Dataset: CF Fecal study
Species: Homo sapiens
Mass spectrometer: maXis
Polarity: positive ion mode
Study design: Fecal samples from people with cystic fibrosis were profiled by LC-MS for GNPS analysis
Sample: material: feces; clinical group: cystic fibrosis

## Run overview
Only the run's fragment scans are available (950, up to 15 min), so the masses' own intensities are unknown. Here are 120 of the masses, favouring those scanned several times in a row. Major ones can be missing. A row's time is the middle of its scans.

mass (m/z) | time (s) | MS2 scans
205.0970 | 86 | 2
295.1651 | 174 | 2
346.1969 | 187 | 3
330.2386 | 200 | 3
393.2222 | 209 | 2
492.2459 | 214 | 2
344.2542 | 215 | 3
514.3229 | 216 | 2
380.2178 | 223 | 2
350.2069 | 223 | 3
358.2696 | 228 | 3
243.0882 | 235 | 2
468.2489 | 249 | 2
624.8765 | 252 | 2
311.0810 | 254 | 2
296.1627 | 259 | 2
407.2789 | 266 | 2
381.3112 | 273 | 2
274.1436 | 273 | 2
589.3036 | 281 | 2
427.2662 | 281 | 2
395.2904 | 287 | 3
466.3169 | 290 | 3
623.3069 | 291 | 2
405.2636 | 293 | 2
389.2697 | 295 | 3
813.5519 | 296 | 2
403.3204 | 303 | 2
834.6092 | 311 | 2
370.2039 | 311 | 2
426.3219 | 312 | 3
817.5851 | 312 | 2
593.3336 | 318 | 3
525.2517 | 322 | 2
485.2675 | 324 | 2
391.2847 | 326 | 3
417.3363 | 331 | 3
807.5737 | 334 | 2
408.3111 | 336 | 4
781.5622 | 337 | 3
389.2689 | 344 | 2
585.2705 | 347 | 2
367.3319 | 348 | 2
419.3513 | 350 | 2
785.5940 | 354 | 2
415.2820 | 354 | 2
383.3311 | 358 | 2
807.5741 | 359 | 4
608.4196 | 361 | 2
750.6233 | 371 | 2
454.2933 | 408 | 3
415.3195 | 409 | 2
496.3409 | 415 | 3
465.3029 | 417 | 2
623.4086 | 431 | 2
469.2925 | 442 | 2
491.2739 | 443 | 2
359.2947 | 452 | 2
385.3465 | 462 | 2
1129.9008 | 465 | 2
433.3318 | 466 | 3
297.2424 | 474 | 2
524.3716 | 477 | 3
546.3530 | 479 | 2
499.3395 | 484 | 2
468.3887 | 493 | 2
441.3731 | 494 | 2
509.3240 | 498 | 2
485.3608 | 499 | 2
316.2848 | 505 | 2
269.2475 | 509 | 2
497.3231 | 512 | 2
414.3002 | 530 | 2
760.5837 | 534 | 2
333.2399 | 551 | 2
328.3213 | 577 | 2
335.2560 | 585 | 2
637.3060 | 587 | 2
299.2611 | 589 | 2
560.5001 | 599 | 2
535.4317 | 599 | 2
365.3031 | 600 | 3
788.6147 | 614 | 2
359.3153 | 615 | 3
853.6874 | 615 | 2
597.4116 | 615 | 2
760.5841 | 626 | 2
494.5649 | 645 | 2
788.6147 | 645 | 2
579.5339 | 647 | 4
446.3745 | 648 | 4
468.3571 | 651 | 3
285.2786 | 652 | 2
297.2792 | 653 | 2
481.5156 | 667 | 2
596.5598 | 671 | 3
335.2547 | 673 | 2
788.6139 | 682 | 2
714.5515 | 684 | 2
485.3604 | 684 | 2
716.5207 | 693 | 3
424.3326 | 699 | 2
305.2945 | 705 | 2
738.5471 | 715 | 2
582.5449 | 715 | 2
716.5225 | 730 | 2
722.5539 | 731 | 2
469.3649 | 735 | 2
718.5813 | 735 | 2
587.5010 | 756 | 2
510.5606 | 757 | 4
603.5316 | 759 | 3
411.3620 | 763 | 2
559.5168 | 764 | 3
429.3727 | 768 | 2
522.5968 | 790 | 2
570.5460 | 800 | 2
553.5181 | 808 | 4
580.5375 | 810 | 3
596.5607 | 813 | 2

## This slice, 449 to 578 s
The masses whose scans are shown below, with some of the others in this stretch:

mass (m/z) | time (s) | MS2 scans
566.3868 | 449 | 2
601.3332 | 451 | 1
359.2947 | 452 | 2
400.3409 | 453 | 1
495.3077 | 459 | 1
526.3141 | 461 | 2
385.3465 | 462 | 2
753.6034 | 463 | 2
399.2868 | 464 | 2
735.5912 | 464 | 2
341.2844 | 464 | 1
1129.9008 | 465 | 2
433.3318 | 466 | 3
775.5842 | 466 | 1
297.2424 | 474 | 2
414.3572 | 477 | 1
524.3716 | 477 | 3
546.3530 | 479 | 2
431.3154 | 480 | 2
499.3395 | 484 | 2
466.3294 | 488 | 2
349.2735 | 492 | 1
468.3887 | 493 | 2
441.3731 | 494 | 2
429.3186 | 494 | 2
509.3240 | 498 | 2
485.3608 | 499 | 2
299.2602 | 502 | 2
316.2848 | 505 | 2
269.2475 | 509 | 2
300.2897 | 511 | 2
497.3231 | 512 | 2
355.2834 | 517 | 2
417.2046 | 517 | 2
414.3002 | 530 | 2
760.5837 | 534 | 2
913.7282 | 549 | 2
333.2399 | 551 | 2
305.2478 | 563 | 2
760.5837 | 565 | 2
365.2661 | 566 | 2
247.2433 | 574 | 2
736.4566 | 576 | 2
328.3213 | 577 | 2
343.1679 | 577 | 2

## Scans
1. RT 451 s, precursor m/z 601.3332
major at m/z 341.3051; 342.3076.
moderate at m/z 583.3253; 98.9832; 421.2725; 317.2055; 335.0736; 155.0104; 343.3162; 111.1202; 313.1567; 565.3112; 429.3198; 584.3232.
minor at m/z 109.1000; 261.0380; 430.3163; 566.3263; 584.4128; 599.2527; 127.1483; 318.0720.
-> Likely the lipid LPI 18:0 (C27H53O12P, [M+H]+). (p = 0.77).
Peak formulas, by exact mass: m/z 98.9832 H4O4P+; m/z 155.0104 C3H8O5P+; m/z 313.1567 C16H26O4P+; m/z 335.0736 C9H20O11P+; m/z 341.3051 C21H41O3+; m/z 421.2725 C21H42O6P+; m/z 429.3198 C24H45O6+; m/z 565.3112 C27H50O10P+; m/z 583.3253 C27H52O11P+

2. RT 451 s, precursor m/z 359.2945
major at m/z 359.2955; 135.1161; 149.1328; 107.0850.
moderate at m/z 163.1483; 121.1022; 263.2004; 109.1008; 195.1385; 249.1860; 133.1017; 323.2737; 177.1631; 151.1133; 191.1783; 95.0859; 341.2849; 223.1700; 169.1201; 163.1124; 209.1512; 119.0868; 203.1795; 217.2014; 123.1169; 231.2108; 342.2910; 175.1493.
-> The ion is C24H39O2+. (p = 1.00). Class: Steroids and steroid derivatives.
Peak formulas, by exact mass: m/z 95.0859 C7H11+; m/z 107.0850 C8H11+; m/z 109.1008 C8H13+; m/z 123.1169 C9H15+; m/z 133.1017 C10H13+; m/z 135.1161 C10H15+; m/z 149.1328 C11H17+; m/z 163.1124 C11H15O+; m/z 163.1483 C12H19+; m/z 177.1631 C13H21+; m/z 195.1385 C12H19O2+; m/z 203.1795 C15H23+; m/z 223.1700 C14H23O2+; m/z 231.2108 C17H27+; m/z 263.2004 C17H27O2+; m/z 323.2737 C24H35+; m/z 341.2849 C24H37O+; m/z 342.2910 C24H38O+•; m/z 359.2955 C24H39O2+ precursor

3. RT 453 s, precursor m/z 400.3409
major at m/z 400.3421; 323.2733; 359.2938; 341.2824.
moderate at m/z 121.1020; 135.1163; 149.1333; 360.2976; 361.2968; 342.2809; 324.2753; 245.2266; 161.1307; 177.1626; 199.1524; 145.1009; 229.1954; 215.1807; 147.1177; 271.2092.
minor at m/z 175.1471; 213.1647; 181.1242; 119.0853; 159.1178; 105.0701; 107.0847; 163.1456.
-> The ion is C23H46NO4+. A better scan would help confirm this.

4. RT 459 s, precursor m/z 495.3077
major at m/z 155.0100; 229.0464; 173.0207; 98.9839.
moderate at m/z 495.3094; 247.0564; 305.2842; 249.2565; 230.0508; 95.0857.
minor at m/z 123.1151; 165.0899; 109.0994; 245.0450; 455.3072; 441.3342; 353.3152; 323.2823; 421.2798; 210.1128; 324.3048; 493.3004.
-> Likely the lipid LPG O-18:2 (C24H47O8P, [M+H]+). (p = 0.74).
Peak formulas, by exact mass: m/z 95.0857 C7H11+; m/z 98.9839 H4O4P+; m/z 155.0100 C3H8O5P+; m/z 165.0899 C10H13O2+; m/z 173.0207 C3H10O6P+; m/z 229.0464 C6H14O7P+; m/z 247.0564 C6H16O8P+; m/z 249.2565 C18H33+; m/z 305.2842 C21H37O+; m/z 495.3094 C24H48O8P+ precursor

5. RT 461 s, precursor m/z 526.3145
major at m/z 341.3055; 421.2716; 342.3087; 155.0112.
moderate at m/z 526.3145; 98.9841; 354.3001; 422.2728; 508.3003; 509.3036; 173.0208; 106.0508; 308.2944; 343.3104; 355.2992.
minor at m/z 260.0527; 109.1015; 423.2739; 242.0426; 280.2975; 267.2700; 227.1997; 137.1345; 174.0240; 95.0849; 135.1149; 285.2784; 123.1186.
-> Likely the lipid LPS 18:0 (C24H48NO9P, [M+H]+). (p = 0.74).
Peak formulas, by exact mass: m/z 98.9841 H4O4P+; m/z 109.1015 C8H13+; m/z 155.0112 C3H8O5P+; m/z 173.0208 C3H10O6P+; m/z 260.0527 C6H15NO8P+; m/z 308.2944 C20H38NO+; m/z 341.3055 C21H41O3+; m/z 354.3001 C21H40NO3+; m/z 421.2716 C21H42O6P+; m/z 526.3145 C24H49NO9P+ precursor

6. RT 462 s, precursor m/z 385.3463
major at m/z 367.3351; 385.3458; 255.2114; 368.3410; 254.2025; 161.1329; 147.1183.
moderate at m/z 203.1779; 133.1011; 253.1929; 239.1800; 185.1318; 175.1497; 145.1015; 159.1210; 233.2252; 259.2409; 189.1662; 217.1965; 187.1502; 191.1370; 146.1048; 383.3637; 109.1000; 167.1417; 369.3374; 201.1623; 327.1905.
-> The ion is C27H45O+. (p = 1.00). Class: Steroids and steroid derivatives.
Peak formulas, by exact mass: m/z 133.1011 C10H13+; m/z 145.1015 C11H13+; m/z 161.1329 C12H17+; m/z 185.1318 C14H17+; m/z 233.2252 C17H29+; m/z 254.2025 C19H26+•; m/z 255.2114 C19H27+; m/z 259.2409 C19H31+; m/z 367.3351 C27H43+; m/z 385.3458 C27H45O+ precursor

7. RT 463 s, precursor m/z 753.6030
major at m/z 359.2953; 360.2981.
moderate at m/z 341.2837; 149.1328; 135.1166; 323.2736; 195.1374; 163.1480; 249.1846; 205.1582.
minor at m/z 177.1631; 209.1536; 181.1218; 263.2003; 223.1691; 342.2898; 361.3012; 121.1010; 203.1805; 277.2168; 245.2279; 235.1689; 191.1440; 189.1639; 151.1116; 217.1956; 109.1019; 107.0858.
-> The ion is C48H81O6+. (p = 1.00). Class: Steroids and steroid derivatives.
Peak formulas, by exact mass: m/z 135.1166 C10H15+; m/z 149.1328 C11H17+; m/z 163.1480 C12H19+; m/z 177.1631 C13H21+; m/z 181.1218 C11H17O2+; m/z 195.1374 C12H19O2+; m/z 205.1582 C14H21O+; m/z 209.1536 C13H21O2+; m/z 249.1846 C16H25O2+; m/z 263.2003 C17H27O2+; m/z 323.2736 C24H35+; m/z 341.2837 C24H37O+; m/z 359.2953 C24H39O2+

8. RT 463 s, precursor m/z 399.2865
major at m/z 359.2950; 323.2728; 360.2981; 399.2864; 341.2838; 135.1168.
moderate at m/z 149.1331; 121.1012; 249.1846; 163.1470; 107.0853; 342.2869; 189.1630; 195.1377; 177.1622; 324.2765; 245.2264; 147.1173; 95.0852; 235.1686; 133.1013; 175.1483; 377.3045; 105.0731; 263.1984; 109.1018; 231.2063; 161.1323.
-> Likely Lithocholic acid, CC(CCC(=O)O)C1CCC2C3CCC4CC(O)CCC4(C)C3CCC12C or a close isomer (C24H40O3, [M+Na]+). (p = 0.88). Class: Steroids and steroid derivatives.
Candidates for C24H40O3 [M+Na]+, with the chance of each: Lithocholic acid, CC(CCC(=O)O)C1CCC2C3CCC4CC(O)CCC4(C)C3CCC12C (0.49); CC(CCC(=O)O)C1CCC2C3CCC4CCCCC4(C)C3C(O)CC12C (0.10); 7alpha-Hydroxy-5beta-cholan-24-oic Acid, CC(CCC(=O)O)C1CCC2C3C(O)CC4CCCCC4(C)C3CCC12C (0.09); CC(CCC(=O)O)C1CCC2C3CC(O)C4CCCCC4(C)C3CCC12C (0.04); CC(CCC(=O)O)C1CCC2C3CCC4CC(O)CCC4C3CCCC12C (0.04); other (0.24)
Peak formulas, by exact mass: m/z 95.0852 C7H11+; m/z 107.0853 C8H11+; m/z 109.1018 C8H13+; m/z 121.1012 C9H13+; m/z 133.1013 C10H13+; m/z 135.1168 C10H15+; m/z 147.1173 C11H15+; m/z 149.1331 C11H17+; m/z 161.1323 C12H17+; m/z 163.1470 C12H19+; m/z 175.1483 C13H19+; m/z 189.1630 C14H21+; m/z 195.1377 C12H19O2+; m/z 235.1686 C15H23O2+; m/z 245.2264 C18H29+; m/z 249.1846 C16H25O2+; m/z 263.1984 C15H28NaO2+; m/z 323.2728 C24H35+; m/z 341.2838 C24H37O+; m/z 359.2950 C24H39O2+; m/z 399.2864 C24H40NaO3+ precursor

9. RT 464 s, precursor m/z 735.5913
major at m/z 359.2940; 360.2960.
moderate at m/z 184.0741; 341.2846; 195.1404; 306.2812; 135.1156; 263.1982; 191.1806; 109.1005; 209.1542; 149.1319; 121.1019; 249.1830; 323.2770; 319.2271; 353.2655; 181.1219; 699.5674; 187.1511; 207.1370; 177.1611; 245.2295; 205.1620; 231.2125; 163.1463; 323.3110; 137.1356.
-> [M+H]+ of C48H78O5; a weak lead is CC(CCC(=O)OC1CCC2(C)C(CCC3C2CCC2(C)C(C(C)CCC(=O)O)CCC32)C1)C1CCC2C3CCC4CC(O)CCC4(C)C3CCC12C or something close to it. (p = 0.51). Class: Steroids and steroid derivatives. A better scan would help confirm this.
Candidates for C48H78O5 [M+H]+, with the chance of each: CC(CCC(=O)OC1CCC2(C)C(CCC3C2CCC2(C)C(C(C)CCC(=O)O)CCC32)C1)C1CCC2C3CCC4CC(O)CCC4(C)C3CCC12C (0.17); CC(CCC(=O)OC(=O)CCC(C)C1CCC2C3CCC4CC(O)CCC4(C)C3CCC12C)C1CCC2C3CCC4CC(O)CCC4(C)C3CCC12C (0.09); other (0.74)
Peak formulas, by exact mass: m/z 109.1005 C8H13+; m/z 121.1019 C9H13+; m/z 149.1319 C11H17+; m/z 181.1219 C11H17O2+; m/z 207.1370 C13H19O2+; m/z 209.1542 C13H21O2+; m/z 319.2271 C20H31O3+; m/z 341.2846 C24H37O+; m/z 359.2940 C24H39O2+; m/z 699.5674 C48H75O3+

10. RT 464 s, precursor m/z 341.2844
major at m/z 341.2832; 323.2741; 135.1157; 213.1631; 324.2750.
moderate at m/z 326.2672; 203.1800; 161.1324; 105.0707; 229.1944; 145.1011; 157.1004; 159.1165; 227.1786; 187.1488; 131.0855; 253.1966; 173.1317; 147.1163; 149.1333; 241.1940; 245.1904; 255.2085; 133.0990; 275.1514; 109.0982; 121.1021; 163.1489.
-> Elutes with scan 8, and the two masses fit one molecule, C24H40O3, as [M+Na]+ there and [M+H-2H2O]+ here. The ion is then C24H37O+.
Peak formulas, by exact mass: m/z 105.0707 C8H9+; m/z 131.0855 C10H11+; m/z 145.1011 C11H13+; m/z 147.1163 C11H15+; m/z 149.1333 C11H17+; m/z 157.1004 C12H13+; m/z 159.1165 C12H15+; m/z 161.1324 C12H17+; m/z 163.1489 C12H19+; m/z 173.1317 C13H17+; m/z 187.1488 C14H19+; m/z 203.1800 C15H23+; m/z 213.1631 C16H21+; m/z 227.1786 C17H23+; m/z 229.1944 C17H25+; m/z 241.1940 C18H25+; m/z 245.1904 C17H25O+; m/z 323.2741 C24H35+; m/z 341.2832 C24H37O+ precursor

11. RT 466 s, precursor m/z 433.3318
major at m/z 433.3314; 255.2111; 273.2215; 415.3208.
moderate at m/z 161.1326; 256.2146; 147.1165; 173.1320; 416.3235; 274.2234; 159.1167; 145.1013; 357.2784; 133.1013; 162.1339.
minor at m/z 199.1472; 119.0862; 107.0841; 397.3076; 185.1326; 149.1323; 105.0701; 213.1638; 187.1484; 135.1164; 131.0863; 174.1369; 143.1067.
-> The ion is C27H45O4+. (p = 1.00).
Peak formulas, by exact mass: m/z 133.1013 C10H13+; m/z 145.1013 C11H13+; m/z 147.1165 C11H15+; m/z 159.1167 C12H15+; m/z 161.1326 C12H17+; m/z 173.1320 C13H17+; m/z 199.1472 C15H19+; m/z 255.2111 C19H27+; m/z 273.2215 C19H29O+; m/z 357.2784 C24H37O2+; m/z 415.3208 C27H43O3+; m/z 433.3314 C27H45O4+ precursor

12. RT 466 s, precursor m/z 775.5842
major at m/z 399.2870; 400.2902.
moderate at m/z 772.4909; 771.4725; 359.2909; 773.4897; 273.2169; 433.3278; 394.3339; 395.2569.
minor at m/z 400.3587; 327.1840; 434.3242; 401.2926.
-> Elutes with scan 8, and the two masses fit one molecule, C24H40O3, as [M+Na]+ there and [2M+Na]+ here. That would make the ion C48H80NaO6+.
Peak formulas, by exact mass: m/z 359.2909 C22H40NaO2+; m/z 433.3278 C25H46NaO4+

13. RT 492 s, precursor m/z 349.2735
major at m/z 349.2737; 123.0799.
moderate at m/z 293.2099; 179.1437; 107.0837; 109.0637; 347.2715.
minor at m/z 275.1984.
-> Likely formula C22H36O3 ([M+H]+, ion C22H37O3+). (p = 0.76).
Candidates for C22H36O3 [M+H]+, with the chance of each: 12,15-Epoxy-13,14-dimethyleicosa-10,12,14-trienoic acid, CCCCCc1oc(C=CCCCCCCCCC(=O)O)c(C)c1C (0.19); other (0.81)
Peak formulas, by exact mass: m/z 123.0799 C8H11O+; m/z 179.1437 C12H19O+; m/z 293.2099 C18H29O3+

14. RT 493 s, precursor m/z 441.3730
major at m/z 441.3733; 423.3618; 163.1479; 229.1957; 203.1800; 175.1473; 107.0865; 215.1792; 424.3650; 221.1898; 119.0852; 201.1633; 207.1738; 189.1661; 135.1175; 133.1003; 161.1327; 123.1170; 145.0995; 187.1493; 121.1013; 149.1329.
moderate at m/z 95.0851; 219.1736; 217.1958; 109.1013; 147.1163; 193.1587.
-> The ion is C30H49O2+. (p = 1.00). Class: Prenol lipids.
Peak formulas, by exact mass: m/z 95.0851 C7H11+; m/z 109.1013 C8H13+; m/z 119.0852 C9H11+; m/z 121.1013 C9H13+; m/z 123.1170 C9H15+; m/z 133.1003 C10H13+; m/z 135.1175 C10H15+; m/z 147.1163 C11H15+; m/z 149.1329 C11H17+; m/z 161.1327 C12H17+; m/z 163.1479 C12H19+; m/z 175.1473 C13H19+; m/z 193.1587 C13H21O+; m/z 201.1633 C15H21+; m/z 203.1800 C15H23+; m/z 207.1738 C14H23O+; m/z 215.1792 C16H23+; m/z 217.1958 C16H25+; m/z 219.1736 C15H23O+; m/z 221.1898 C15H25O+; m/z 229.1957 C17H25+; m/z 423.3618 C30H47O+; m/z 441.3733 C30H49O2+ precursor

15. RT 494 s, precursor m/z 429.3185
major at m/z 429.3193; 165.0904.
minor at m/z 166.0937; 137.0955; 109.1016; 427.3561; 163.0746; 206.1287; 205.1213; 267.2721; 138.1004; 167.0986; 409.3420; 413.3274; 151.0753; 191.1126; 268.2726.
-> Likely Laureth-5, CCCCCCCCCCCCOCCOCCOCCOCCOCCO or a close isomer (C22H46O6, [M+Na]+). (p = 0.71). Class: Organooxygen compounds. This ion alone may not settle the call.
Peak formulas, by exact mass: m/z 109.1016 C8H13+; m/z 137.0955 C9H13O+; m/z 165.0904 C10H13O2+; m/z 429.3193 C22H46NaO6+ precursor

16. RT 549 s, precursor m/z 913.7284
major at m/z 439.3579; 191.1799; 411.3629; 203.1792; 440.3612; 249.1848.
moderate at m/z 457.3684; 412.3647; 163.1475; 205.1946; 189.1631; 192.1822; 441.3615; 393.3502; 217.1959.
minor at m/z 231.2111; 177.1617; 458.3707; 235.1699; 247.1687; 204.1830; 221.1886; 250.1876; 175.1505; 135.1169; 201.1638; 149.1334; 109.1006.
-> The ion is C60H97O6+. (p = 0.96).
Peak formulas, by exact mass: m/z 163.1475 C12H19+; m/z 189.1631 C14H21+; m/z 191.1799 C14H23+; m/z 203.1792 C15H23+; m/z 205.1946 C15H25+; m/z 217.1959 C16H25+; m/z 231.2111 C17H27+; m/z 235.1699 C15H23O2+; m/z 247.1687 C16H23O2+; m/z 249.1848 C16H25O2+; m/z 393.3502 C29H45+; m/z 411.3629 C29H47O+; m/z 439.3579 C30H47O2+; m/z 457.3684 C30H49O3+

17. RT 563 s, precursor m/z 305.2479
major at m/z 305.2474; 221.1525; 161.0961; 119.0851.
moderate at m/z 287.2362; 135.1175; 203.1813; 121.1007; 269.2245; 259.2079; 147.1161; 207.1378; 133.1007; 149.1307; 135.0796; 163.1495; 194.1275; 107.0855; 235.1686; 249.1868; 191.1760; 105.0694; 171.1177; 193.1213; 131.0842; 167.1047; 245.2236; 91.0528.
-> The ion is C20H33O2+. (p = 1.00).
Peak formulas, by exact mass: m/z 105.0694 C8H9+; m/z 107.0855 C8H11+; m/z 119.0851 C9H11+; m/z 121.1007 C9H13+; m/z 133.1007 C10H13+; m/z 135.0796 C9H11O+; m/z 135.1175 C10H15+; m/z 147.1161 C11H15+; m/z 161.0961 C11H13O+; m/z 193.1213 C12H17O2+; m/z 207.1378 C13H19O2+; m/z 221.1525 C14H21O2+; m/z 235.1686 C15H23O2+; m/z 287.2362 C20H31O+; m/z 305.2474 C20H33O2+ precursor

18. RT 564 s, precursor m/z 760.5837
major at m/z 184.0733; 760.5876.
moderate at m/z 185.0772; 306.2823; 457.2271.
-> Likely formula C42H82NO8P ([M+H]+, ion C42H83NO8P+). (p = 0.95). Class: Glycerophospholipids.
Peak formulas, by exact mass: m/z 184.0733 C5H15NO4P+; m/z 760.5876 C42H83NO8P+ precursor

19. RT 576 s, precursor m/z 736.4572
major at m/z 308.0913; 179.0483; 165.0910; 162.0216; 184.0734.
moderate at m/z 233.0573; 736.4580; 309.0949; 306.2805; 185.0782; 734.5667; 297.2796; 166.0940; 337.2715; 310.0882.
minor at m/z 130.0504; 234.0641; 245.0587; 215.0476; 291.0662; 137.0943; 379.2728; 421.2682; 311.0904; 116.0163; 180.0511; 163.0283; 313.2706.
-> Likely formula C39H65N3O8S ([M+H]+, ion C39H66N3O8S+). (p = 0.91).
Candidates for C39H65N3O8S [M+H]+, with the chance of each: Cc1c(C)c2c(c(C)c1O)CCC(C)(CCCC(C)CCCC(C)CCCC(C)(C)NC(CCC(=O)NC(CS)C(=O)NCC(=O)O)C(=O)O)O2 (in silico) (0.11); Cc1c(C)c2c(c(CSCC(NC(=O)CCC(N)C(=O)O)C(=O)N(C)C(=O)O)c1O)CCC(C)(CCCC(C)CCCC(C)CCCC(C)C)O2 (0.04); other (0.85)
Peak formulas, by exact mass: m/z 130.0504 C5H8NO3+; m/z 162.0216 C5H8NO3S+; m/z 165.0910 C10H13O2+; m/z 297.2796 C19H37O2+; m/z 310.0882 C18H16NO2S+; m/z 736.4580 C39H66N3O8S+ precursor

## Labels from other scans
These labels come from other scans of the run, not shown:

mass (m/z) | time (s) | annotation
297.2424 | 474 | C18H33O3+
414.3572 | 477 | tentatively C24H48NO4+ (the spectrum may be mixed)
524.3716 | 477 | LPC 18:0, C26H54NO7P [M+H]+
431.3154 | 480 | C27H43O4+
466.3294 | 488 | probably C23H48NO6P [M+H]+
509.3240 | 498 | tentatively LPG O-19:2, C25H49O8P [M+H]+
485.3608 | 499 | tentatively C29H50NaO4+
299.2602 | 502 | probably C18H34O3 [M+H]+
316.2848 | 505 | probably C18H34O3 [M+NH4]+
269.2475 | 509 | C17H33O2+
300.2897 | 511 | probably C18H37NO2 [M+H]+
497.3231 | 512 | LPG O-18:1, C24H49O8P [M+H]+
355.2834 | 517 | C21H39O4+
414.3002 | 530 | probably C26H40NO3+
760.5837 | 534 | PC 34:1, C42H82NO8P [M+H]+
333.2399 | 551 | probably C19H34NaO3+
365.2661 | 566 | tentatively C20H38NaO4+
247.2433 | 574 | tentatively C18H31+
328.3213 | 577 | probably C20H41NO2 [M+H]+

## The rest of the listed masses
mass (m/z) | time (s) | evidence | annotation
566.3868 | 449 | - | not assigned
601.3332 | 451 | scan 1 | likely LPI 18:0, C27H53O12P [M+H]+
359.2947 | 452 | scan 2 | C24H39O2+
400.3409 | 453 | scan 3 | probably C23H46NO4+
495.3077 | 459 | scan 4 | likely LPG O-18:2, C24H47O8P [M+H]+
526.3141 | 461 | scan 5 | likely LPS 18:0, C24H48NO9P [M+H]+
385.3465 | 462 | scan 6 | C27H45O+
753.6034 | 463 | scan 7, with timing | probably [2M+H]+ of the molecule that gives 399.2868 (likely Lithocholic acid or an isomer)
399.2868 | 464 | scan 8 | likely Lithocholic acid or an isomer, C24H40O3 [M+Na]+
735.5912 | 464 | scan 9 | tentatively CC(CCC(=O)OC1CCC2(C)C(CCC3C2CCC2(C)C(C(C)CCC(=O)O)CCC32)C1)C1CCC2C3CCC4CC(O)CCC4(C)C3CCC12C or an isomer, C48H78O5 [M+H]+
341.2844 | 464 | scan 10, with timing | probably [M+H-2H2O]+ of the molecule that gives 399.2868 (likely Lithocholic acid or an isomer)
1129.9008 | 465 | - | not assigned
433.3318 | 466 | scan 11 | C27H45O4+
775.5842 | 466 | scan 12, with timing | probably [2M+Na]+ of the molecule that gives 399.2868 (likely Lithocholic acid or an isomer)
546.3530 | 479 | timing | probably [M+Na]+ of the molecule that gives 524.3716 (LPC 18:0)
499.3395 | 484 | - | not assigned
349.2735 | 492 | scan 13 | probably C22H36O3 [M+H]+
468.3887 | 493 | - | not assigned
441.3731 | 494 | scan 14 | C30H49O2+
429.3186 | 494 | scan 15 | likely Laureth-5 or an isomer, C22H46O6 [M+Na]+, usually a lab contaminant
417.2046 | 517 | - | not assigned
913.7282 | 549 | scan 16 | C60H97O6+
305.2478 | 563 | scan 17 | C20H33O2+
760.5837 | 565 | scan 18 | probably C42H82NO8P [M+H]+
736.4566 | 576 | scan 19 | probably C39H65N3O8S [M+H]+
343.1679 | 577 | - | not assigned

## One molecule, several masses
- At 464 s, 4 masses probably come from one molecule, likely Lithocholic acid or an isomer (C24H40O3): 399.2868 [M+Na]+, 341.2844 [M+H-2H2O]+, 753.6034 [2M+H]+ and 775.5842 [2M+Na]+.
- At 477 s, 2 masses probably come from one molecule, LPC 18:0 (C26H54NO7P): 524.3716 [M+H]+ and 546.3530 [M+Na]+.